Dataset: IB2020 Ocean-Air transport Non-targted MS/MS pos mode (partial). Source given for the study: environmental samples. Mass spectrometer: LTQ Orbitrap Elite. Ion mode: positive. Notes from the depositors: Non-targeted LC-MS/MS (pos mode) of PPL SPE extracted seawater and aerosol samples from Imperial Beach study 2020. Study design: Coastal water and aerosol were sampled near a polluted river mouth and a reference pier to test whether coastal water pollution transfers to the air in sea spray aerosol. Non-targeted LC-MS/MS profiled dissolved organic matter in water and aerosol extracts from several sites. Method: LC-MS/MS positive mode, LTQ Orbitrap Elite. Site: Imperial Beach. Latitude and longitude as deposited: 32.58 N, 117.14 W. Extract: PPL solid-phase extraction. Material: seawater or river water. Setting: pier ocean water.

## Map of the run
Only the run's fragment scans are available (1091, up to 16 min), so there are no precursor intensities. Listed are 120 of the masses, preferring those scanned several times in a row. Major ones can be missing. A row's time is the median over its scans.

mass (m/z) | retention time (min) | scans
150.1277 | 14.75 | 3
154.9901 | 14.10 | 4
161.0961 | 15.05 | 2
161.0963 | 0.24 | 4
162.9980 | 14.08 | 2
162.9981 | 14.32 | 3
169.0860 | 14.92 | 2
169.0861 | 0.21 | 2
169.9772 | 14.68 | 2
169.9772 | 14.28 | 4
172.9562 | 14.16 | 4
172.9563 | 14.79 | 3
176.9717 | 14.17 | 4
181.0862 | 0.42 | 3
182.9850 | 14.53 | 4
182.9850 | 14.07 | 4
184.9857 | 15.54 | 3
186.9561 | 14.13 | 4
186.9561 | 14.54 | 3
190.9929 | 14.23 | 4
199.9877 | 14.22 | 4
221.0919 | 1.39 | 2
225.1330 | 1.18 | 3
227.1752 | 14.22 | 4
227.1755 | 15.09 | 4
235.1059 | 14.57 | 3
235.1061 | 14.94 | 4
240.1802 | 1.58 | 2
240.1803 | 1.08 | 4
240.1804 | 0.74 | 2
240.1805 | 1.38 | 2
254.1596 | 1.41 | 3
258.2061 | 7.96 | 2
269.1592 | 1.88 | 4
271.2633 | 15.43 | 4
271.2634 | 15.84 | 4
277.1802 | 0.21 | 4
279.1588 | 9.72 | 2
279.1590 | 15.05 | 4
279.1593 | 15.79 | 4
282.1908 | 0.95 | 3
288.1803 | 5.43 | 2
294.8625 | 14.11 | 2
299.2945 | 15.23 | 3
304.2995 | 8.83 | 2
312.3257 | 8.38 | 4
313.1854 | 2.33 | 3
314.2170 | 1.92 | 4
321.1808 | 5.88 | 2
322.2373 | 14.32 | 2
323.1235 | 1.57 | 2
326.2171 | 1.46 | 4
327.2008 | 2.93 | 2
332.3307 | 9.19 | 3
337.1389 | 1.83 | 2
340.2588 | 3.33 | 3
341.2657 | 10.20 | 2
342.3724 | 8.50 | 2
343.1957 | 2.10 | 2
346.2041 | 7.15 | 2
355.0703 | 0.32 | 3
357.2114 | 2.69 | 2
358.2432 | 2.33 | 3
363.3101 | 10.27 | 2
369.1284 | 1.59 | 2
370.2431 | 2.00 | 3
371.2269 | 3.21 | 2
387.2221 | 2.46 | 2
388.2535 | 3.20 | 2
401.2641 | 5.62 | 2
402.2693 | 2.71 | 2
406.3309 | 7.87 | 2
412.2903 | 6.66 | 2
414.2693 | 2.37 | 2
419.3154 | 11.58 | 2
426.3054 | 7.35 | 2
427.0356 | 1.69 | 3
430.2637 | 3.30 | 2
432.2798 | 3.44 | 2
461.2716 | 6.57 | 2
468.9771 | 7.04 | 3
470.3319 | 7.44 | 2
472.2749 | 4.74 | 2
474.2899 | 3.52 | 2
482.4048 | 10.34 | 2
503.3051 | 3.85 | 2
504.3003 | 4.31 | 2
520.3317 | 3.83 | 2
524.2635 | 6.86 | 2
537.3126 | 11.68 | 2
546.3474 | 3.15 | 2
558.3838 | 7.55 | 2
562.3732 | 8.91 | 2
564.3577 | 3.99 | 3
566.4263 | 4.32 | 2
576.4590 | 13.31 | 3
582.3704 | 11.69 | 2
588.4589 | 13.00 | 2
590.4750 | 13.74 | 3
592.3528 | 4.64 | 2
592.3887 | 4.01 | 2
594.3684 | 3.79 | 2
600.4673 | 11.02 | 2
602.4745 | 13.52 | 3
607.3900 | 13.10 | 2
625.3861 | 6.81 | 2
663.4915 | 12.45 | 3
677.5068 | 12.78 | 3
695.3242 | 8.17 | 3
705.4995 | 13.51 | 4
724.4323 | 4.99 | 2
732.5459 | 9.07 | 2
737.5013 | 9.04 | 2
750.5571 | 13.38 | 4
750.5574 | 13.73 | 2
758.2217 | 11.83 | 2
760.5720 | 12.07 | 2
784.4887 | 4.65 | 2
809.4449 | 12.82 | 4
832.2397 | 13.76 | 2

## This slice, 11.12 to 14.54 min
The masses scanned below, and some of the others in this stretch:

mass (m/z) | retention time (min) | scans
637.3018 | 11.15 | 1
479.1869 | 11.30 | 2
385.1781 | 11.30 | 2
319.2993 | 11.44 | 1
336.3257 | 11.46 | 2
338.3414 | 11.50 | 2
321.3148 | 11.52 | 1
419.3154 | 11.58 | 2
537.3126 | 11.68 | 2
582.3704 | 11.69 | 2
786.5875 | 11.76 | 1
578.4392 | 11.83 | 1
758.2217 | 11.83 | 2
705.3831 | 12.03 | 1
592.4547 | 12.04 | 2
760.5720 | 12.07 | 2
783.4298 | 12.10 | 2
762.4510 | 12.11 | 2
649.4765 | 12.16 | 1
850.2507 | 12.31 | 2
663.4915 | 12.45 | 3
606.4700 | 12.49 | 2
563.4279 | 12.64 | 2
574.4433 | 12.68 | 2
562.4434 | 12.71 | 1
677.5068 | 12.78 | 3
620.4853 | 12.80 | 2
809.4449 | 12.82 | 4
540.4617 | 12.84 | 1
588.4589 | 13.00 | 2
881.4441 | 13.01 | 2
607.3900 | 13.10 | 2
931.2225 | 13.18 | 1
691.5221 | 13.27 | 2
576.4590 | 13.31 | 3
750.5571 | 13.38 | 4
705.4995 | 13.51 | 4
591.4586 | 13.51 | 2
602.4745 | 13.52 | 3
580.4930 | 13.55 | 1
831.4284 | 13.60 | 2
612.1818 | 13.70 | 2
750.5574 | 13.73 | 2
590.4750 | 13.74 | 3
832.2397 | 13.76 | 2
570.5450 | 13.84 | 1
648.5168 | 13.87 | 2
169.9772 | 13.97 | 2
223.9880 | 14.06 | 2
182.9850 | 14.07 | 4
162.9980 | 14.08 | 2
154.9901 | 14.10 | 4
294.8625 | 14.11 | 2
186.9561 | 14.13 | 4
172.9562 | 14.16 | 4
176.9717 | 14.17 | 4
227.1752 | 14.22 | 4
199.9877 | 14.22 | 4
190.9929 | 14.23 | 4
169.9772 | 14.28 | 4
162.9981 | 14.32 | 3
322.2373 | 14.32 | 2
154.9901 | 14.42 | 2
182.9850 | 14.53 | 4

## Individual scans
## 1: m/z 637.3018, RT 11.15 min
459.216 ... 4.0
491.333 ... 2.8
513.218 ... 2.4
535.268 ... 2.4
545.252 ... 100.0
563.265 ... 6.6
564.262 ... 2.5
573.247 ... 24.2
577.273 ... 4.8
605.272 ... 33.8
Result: Fragment formulas: 605.272 C36H37N4O5+, 573.247 C35H33N4O4+, 545.252 C34H33N4O3+. C37H41N4O6+; most likely C37H40N4O6 as [M+H]+. No structure assigned. (p = 0.97). Class: Tetrapyrroles and derivatives.
Candidates for C37H40N4O6 [M+H]+, with the chance of each: C=Cc1c(C)c2cc3nc(c(CC(=O)OC)c4nc(cc5[nH]c(cc1[nH]2)c(C)c5CC)C(C)=C4C(=O)OC)C(=CCC(=O)OC)C3C (0.26); C=Cc1c(C)c2cc3nc(c(CCC(=O)OC)c4nc(cc5[nH]c(cc1[nH]2)c(C)c5CC)C(C)=C4C(=O)OC)C(CCC(=O)O)=C3C (0.03); something else (0.71)

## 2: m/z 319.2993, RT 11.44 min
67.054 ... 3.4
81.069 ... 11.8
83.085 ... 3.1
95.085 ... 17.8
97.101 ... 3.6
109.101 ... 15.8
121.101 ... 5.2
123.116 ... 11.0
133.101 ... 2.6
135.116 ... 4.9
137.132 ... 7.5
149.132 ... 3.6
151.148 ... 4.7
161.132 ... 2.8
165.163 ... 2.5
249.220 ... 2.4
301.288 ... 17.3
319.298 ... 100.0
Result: Assigned product ions: 301.288 C22H37+, 109.101 C8H13+, 95.085 C7H11+. Composition C22H39O+; not identified further. (p = 1.00) Class: Fatty Acyls.

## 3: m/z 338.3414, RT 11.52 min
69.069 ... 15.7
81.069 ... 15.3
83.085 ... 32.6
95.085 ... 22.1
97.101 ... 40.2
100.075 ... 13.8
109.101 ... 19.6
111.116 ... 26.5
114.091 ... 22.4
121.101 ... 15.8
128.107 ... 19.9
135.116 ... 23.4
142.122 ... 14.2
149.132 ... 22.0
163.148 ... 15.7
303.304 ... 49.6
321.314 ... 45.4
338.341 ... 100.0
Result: C22H43NO, seen as [M+H]+: FA 22:1 amide. (fatty acid amide)

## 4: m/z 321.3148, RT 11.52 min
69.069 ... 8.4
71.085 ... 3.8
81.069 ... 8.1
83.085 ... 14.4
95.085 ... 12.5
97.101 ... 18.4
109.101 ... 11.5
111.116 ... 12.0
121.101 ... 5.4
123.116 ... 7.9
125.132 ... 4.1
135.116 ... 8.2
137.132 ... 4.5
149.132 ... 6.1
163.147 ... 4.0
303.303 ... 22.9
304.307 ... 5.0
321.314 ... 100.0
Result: Elutes with scan 3, and together they fit one molecule, C22H43NO, as [M+H]+ there and [M+H-NH3]+ here. The ion is then C22H41O+.

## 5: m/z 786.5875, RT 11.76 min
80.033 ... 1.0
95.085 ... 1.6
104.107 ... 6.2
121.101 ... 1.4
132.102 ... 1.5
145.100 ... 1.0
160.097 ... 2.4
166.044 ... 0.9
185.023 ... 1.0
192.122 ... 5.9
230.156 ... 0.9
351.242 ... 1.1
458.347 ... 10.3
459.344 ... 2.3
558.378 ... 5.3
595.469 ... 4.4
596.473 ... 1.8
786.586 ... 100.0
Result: Tentative composition C47H80NO8+.

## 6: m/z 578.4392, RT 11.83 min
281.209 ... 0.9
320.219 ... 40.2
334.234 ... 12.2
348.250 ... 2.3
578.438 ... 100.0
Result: Fragments: 348.250 C19H35NNaO3+, 334.234 C18H33NNaO3+, 320.219 C17H31NNaO3+. Tentative composition C32H61NNaO6+. (p = 0.68)

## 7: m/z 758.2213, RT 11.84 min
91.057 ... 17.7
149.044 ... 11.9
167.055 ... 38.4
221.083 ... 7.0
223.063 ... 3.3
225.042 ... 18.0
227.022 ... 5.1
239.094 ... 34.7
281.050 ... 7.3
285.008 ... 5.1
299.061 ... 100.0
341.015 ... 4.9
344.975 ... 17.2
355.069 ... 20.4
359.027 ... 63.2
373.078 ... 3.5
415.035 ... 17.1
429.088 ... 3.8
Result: Reads as siloxane background ion. (p = 0.95)

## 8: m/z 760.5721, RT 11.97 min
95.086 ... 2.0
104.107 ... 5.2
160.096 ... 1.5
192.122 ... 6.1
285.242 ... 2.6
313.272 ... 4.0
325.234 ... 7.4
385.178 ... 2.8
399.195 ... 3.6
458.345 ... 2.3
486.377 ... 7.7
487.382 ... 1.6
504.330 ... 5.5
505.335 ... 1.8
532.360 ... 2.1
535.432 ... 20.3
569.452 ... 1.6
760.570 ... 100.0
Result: Tentative composition C45H78NO8+. A better scan would help confirm this. (p = 0.80)

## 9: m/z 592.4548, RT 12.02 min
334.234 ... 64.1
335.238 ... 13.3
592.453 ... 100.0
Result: C33H63NNaO6+; most likely C33H63NO6 as [M+Na]+. No structure assigned. (p = 0.90). Class: Carboxylic acids and derivatives.
Candidates for C33H63NO6 [M+Na]+, with the chance of each: CC(C)CCCCCCCCCCC(CC(=O)NCC(=O)O)OC(=O)CC(O)CCCCCCCCCC(C)C (in silico) (0.12); COC(=O)CNC(=O)CC(CCCCCCCCCC(C)C)OC(=O)CC(O)CCCCCCCCCC(C)C (in silico) (0.05); something else (0.83)

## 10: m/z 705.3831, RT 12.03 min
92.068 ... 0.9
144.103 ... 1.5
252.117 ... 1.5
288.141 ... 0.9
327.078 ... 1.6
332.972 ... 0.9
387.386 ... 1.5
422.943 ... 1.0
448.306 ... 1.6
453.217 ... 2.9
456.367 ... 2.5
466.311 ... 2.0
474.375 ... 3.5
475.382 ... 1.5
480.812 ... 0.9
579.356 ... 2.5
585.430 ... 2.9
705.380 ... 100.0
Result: Tentative composition C36H58NaO12+. A better scan would help confirm this.

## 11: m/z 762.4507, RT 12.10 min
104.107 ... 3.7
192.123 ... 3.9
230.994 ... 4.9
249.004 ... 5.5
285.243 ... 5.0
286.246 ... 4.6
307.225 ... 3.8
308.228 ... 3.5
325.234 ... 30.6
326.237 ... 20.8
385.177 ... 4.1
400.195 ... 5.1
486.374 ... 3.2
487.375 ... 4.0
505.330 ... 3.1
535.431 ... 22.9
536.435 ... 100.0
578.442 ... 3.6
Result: Tentative composition C37H70NaO12S+. What was isolated is the M+1 isotope of that ion. (p = 0.60)

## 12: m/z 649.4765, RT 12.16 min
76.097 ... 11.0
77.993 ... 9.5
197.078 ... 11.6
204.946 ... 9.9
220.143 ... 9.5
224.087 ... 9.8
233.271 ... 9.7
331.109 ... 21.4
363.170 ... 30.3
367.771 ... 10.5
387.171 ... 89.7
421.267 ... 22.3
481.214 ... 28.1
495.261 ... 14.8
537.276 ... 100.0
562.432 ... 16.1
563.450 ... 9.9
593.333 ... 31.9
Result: Tentative composition C35H66N2NaO7+. A better scan would help confirm this.

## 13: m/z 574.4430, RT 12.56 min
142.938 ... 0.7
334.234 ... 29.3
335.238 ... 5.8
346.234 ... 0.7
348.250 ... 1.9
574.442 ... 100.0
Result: Fragment formulas: 348.250 C19H35NNaO3+, 334.234 C18H33NNaO3+. C33H61NNaO5+; most likely C33H61NO5 as [M+Na]+. No structure assigned. (p = 0.99). Class: Carboxylic acids and derivatives.
Candidates for C33H61NO5 [M+Na]+, with the chance of each: CC(C)CCCCCCCC=CCCC(=O)OC(CCCCCCCCCCC(C)C)CC(=O)NCC(=O)O (0.24); 2-[8-[(Z)-pentadec-9-enoyl]oxyhexadecanoylamino]acetic acid, CCCCCC=CCCCCCCCC(=O)OC(CCCCCCCC)CCCCCCC(=O)NCC(=O)O (0.13); something else (0.63)

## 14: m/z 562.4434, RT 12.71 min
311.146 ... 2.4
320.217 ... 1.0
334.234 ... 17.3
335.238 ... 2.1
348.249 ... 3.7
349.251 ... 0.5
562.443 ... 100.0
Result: C32H61NNaO5+; most likely C32H61NO5 as [M+Na]+. No structure assigned. (p = 0.99). Class: Carboxylic acids and derivatives.
Candidates for C32H61NO5 [M+Na]+, with the chance of each: 2-(8-tetradecanoyloxyhexadecanoylamino)acetic acid, CCCCCCCCCCCCCC(=O)OC(CCCCCCCC)CCCCCCC(=O)NCC(=O)O (0.14); CC(C)CCCCCCCCCCC(=O)OC(CCCCCCCCCCC(C)C)CC(=O)NCC(=O)O (0.07); CCCCCCCCCCCCCC(=O)OC(CCCCCCCCCCCCC)CC(=O)NCC(=O)O (in silico) (0.06); something else (0.73)

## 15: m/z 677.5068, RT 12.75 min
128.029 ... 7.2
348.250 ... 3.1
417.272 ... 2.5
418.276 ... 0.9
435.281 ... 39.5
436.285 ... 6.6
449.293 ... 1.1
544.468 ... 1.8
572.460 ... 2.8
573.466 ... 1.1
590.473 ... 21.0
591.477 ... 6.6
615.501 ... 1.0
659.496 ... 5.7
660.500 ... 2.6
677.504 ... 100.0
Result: Fragments: 659.496 C37H68N2NaO6+, 590.473 C34H65NNaO5+, 435.281 C22H40N2NaO5+, 348.250 C19H35NNaO3+. C37H70N2NaO7+; most likely C37H70N2O7 as [M+Na]+. No structure assigned. (p = 0.99). Class: Carboxylic acids and derivatives.
Candidates for C37H70N2O7 [M+Na]+, with the chance of each: CC(C)CCCCCCCCCCCC(=O)OC(CCCCCCCCCCCC(C)C)CC(=O)NCC(=O)NC(CO)C(=O)O (0.48); NAGlySer 15:0/17:0, CCCCCCCCCCCCCCC(=O)OC(CCCCCCCC)CCCCCCCC(=O)NCC(=O)NC(CO)C(=O)O (0.07); CCCC(C)CCCCCCCCCC(CC(=O)NCC(=O)NC(CO)C(=O)O)OC(=O)CCCCCCCCCCCC(C)C (0.05); something else (0.40)

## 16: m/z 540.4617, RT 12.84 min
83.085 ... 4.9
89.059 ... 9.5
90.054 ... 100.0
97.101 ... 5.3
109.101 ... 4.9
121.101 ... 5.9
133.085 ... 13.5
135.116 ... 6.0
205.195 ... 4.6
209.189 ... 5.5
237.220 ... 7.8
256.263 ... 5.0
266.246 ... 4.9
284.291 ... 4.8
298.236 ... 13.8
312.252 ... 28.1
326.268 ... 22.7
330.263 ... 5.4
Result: Assigned product ions: 312.252 C18H34NO3+, 90.054 C3H8NO2+. C32H62NO5+; most likely C32H61NO5 as [M+H]+. No structure assigned. (p = 0.97) Class: Carboxylic acids and derivatives.

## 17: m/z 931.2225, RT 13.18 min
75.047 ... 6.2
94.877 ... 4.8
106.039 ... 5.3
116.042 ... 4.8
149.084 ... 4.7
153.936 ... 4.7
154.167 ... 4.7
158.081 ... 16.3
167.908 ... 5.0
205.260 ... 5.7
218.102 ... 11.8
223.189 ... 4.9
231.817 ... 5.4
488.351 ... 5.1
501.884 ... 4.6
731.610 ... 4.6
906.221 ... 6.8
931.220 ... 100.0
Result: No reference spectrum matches. No confident formula. Small ions: 158.081 C7H12NO3+.

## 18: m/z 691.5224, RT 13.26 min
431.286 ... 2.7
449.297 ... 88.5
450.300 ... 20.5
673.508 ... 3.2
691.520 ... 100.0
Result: C38H72N2NaO7+; most likely C38H72N2O7 as [M+Na]+. No structure assigned. (p = 0.92).
Candidates for C38H72N2O7 [M+Na]+, with the chance of each: CC(C)CCCCCCCCCCCC(=O)OC(CCCCCCCCCCCC(C)C)CC(=O)NCCC(=O)NC(CO)C(=O)O (0.10); COC(=O)C(CO)NC(=O)CNC(=O)CC(CCCCCCCCCCCC(C)C)OC(=O)CCCCCCCCCCCC(C)C (in silico) (0.10); CC(C)CCCCCCCCCCCC(=O)OC(CCCCCCCCCCCC(C)C)CC(=O)NCC(=O)NC(C(=O)O)C(C)O (0.04); CC(C)CCCCCCCCCCCCC(CC(=O)NCC(=O)NC(CO)C(=O)O)OC(=O)CCCCCCCCCCCC(C)C (in silico) (0.03); something else (0.73)

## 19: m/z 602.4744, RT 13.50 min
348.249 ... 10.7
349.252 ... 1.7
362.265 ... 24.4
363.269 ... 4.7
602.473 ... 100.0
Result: Peaks explained: 362.265 C20H37NNaO3+, 348.249 C19H35NNaO3+. C35H65NNaO5+; most likely C35H65NO5 as [M+Na]+. No structure assigned. (p = 0.98). Class: Carboxylic acids and derivatives.
Candidates for C35H65NO5 [M+Na]+, with the chance of each: COC(=O)CNC(=O)CC(CCCCCCCCCCCC(C)C)OC(=O)CCC=CCCCCCCCC(C)C (0.13); 2-[9-[(Z)-pentadec-9-enoyl]oxyoctadecanoylamino]acetic acid, CCCCCC=CCCCCCCCC(=O)OC(CCCCCCCCC)CCCCCCCC(=O)NCC(=O)O (0.12); CC(C)CCCCCCCC=CCCC(=O)OC(CCCCCCCCCCCCC(C)C)CC(=O)NCC(=O)O (in silico) (0.07); something else (0.68)

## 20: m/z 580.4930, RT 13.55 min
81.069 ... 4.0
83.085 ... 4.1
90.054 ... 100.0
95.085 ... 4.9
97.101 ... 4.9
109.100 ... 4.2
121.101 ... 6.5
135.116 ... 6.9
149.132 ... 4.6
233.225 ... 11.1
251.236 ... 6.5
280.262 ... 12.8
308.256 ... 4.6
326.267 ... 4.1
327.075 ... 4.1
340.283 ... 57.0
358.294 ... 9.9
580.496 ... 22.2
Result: Elutes with scan 19, and together they fit one molecule, C35H65NO5, as [M+Na]+ there and [M+H]+ here. The ion is then C35H66NO5+.
Candidates for C35H65NO5 [M+H]+, with the chance of each: COC(=O)CNC(=O)CC(CCCCCCCCCCCC(C)C)OC(=O)CCC=CCCCCCCCC(C)C (0.46); something else (0.54)

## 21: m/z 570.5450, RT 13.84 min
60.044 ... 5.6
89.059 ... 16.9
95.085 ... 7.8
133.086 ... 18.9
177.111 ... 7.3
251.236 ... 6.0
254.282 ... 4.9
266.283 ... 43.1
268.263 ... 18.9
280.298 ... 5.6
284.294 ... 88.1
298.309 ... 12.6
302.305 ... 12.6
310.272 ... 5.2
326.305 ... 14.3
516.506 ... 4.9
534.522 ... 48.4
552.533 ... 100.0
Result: Assigned ions: 552.533 C35H70NO3+, 534.522 C35H68NO2+, 284.294 C18H38NO+. C35H72NO4+; most likely C35H71NO4 as [M+H]+. No structure assigned. (p = 0.98)

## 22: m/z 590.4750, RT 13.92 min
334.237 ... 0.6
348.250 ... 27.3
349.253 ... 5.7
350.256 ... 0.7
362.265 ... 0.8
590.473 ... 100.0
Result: C34H65NNaO5+; most likely C34H65NO5 as [M+Na]+. No structure assigned. (p = 0.99) Class: Carboxylic acids and derivatives.

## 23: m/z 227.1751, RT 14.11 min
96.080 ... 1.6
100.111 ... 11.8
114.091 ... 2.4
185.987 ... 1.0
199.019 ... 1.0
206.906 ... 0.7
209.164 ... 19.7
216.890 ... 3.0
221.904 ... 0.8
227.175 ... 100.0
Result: Fragment formulas: 209.164 C12H21N2O+, 114.091 C6H12NO+, 100.111 C6H14N+, 96.080 C6H10N+. Composition C12H23N2O2+; not identified further. (p = 1.00)

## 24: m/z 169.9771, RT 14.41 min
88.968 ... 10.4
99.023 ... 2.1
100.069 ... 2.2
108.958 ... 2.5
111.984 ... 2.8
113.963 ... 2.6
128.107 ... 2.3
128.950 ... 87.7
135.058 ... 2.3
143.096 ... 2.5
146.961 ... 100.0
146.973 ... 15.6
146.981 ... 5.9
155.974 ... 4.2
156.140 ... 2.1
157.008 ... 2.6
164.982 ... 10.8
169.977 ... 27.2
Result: Reads as inorganic or metal-containing ion. (p = 0.80)

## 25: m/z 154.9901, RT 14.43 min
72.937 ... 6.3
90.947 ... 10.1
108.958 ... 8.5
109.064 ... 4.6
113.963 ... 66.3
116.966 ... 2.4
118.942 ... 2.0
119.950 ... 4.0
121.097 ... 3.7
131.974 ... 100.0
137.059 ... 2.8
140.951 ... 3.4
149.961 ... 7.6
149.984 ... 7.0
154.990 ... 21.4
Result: Reads as inorganic or metal-containing ion. (p = 0.80)

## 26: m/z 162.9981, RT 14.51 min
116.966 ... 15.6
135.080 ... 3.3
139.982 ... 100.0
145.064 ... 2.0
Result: Reads as inorganic or metal-containing ion. (p = 0.80)

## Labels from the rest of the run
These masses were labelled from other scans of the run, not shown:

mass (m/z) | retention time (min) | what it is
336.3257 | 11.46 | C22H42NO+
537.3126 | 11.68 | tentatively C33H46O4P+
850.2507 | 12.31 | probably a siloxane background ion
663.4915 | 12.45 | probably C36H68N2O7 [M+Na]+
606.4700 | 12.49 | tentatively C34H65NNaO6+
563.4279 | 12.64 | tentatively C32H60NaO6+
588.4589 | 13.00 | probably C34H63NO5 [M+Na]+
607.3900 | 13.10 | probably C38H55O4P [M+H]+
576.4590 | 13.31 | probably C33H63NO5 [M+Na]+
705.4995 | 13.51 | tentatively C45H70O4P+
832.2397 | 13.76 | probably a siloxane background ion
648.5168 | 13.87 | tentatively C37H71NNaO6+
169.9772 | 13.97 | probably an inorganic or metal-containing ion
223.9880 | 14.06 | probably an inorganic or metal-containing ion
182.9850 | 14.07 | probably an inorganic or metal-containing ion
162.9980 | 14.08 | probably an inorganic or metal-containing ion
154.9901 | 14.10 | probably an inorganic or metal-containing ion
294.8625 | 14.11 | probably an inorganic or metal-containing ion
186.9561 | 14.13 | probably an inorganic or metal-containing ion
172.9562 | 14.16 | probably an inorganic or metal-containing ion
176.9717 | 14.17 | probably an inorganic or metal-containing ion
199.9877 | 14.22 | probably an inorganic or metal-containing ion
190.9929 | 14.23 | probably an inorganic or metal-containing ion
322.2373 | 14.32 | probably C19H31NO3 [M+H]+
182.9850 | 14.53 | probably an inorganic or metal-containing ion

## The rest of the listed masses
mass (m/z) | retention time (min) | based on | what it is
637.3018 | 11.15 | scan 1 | probably C37H40N4O6 [M+H]+
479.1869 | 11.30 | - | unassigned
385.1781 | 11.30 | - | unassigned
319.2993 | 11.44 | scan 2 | C22H39O+
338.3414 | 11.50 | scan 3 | putatively FA 22:1 amide, C22H43NO [M+H]+, usually a lab contaminant
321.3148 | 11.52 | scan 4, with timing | probably [M+H-NH3]+ of the molecule that gives 338.3414 (putatively FA 22:1 amide), usually a lab contaminant
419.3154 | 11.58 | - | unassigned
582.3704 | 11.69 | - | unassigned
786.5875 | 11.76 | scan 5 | tentatively C47H80NO8+
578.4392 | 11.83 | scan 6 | tentatively C32H61NNaO6+
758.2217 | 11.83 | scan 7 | probably a siloxane background ion
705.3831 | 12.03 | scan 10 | tentatively C36H58NaO12+
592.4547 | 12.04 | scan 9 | probably C33H63NO6 [M+Na]+
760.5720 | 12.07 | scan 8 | tentatively C45H78NO8+
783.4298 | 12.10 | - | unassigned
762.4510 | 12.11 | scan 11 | perhaps an isotope peak of C37H70NaO12S+
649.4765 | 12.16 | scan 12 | tentatively C35H66N2NaO7+
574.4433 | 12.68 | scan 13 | probably C33H61NO5 [M+Na]+
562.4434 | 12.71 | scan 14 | probably C32H61NO5 [M+Na]+
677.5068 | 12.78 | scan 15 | probably C37H70N2O7 [M+Na]+
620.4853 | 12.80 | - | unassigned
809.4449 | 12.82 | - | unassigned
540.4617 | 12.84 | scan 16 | probably C32H61NO5 [M+H]+
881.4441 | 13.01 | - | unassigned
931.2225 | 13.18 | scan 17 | unassigned
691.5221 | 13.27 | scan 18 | probably C38H72N2O7 [M+Na]+
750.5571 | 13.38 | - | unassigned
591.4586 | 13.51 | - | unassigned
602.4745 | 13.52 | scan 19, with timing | probably [M+Na]+ of the molecule that gives 580.4930 (C35H65NO5)
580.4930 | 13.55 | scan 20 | probably C35H65NO5 [M+H]+
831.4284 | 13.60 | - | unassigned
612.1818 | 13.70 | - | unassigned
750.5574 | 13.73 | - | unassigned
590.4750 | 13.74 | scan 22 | probably C34H65NO5 [M+Na]+
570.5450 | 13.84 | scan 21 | probably C35H71NO4 [M+H]+
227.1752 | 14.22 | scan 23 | C12H23N2O2+
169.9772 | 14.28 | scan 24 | probably an inorganic or metal-containing ion
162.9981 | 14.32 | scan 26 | probably an inorganic or metal-containing ion
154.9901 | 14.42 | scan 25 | probably an inorganic or metal-containing ion

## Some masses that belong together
- At 11.50 min, 2 masses probably come from one molecule, putatively FA 22:1 amide (C22H43NO), usually a lab contaminant: 338.3414 [M+H]+ and 321.3148 [M+H-NH3]+.
- At 13.55 min, 2 masses probably come from one molecule, C35H65NO5: 580.4930 [M+H]+ and 602.4745 [M+Na]+.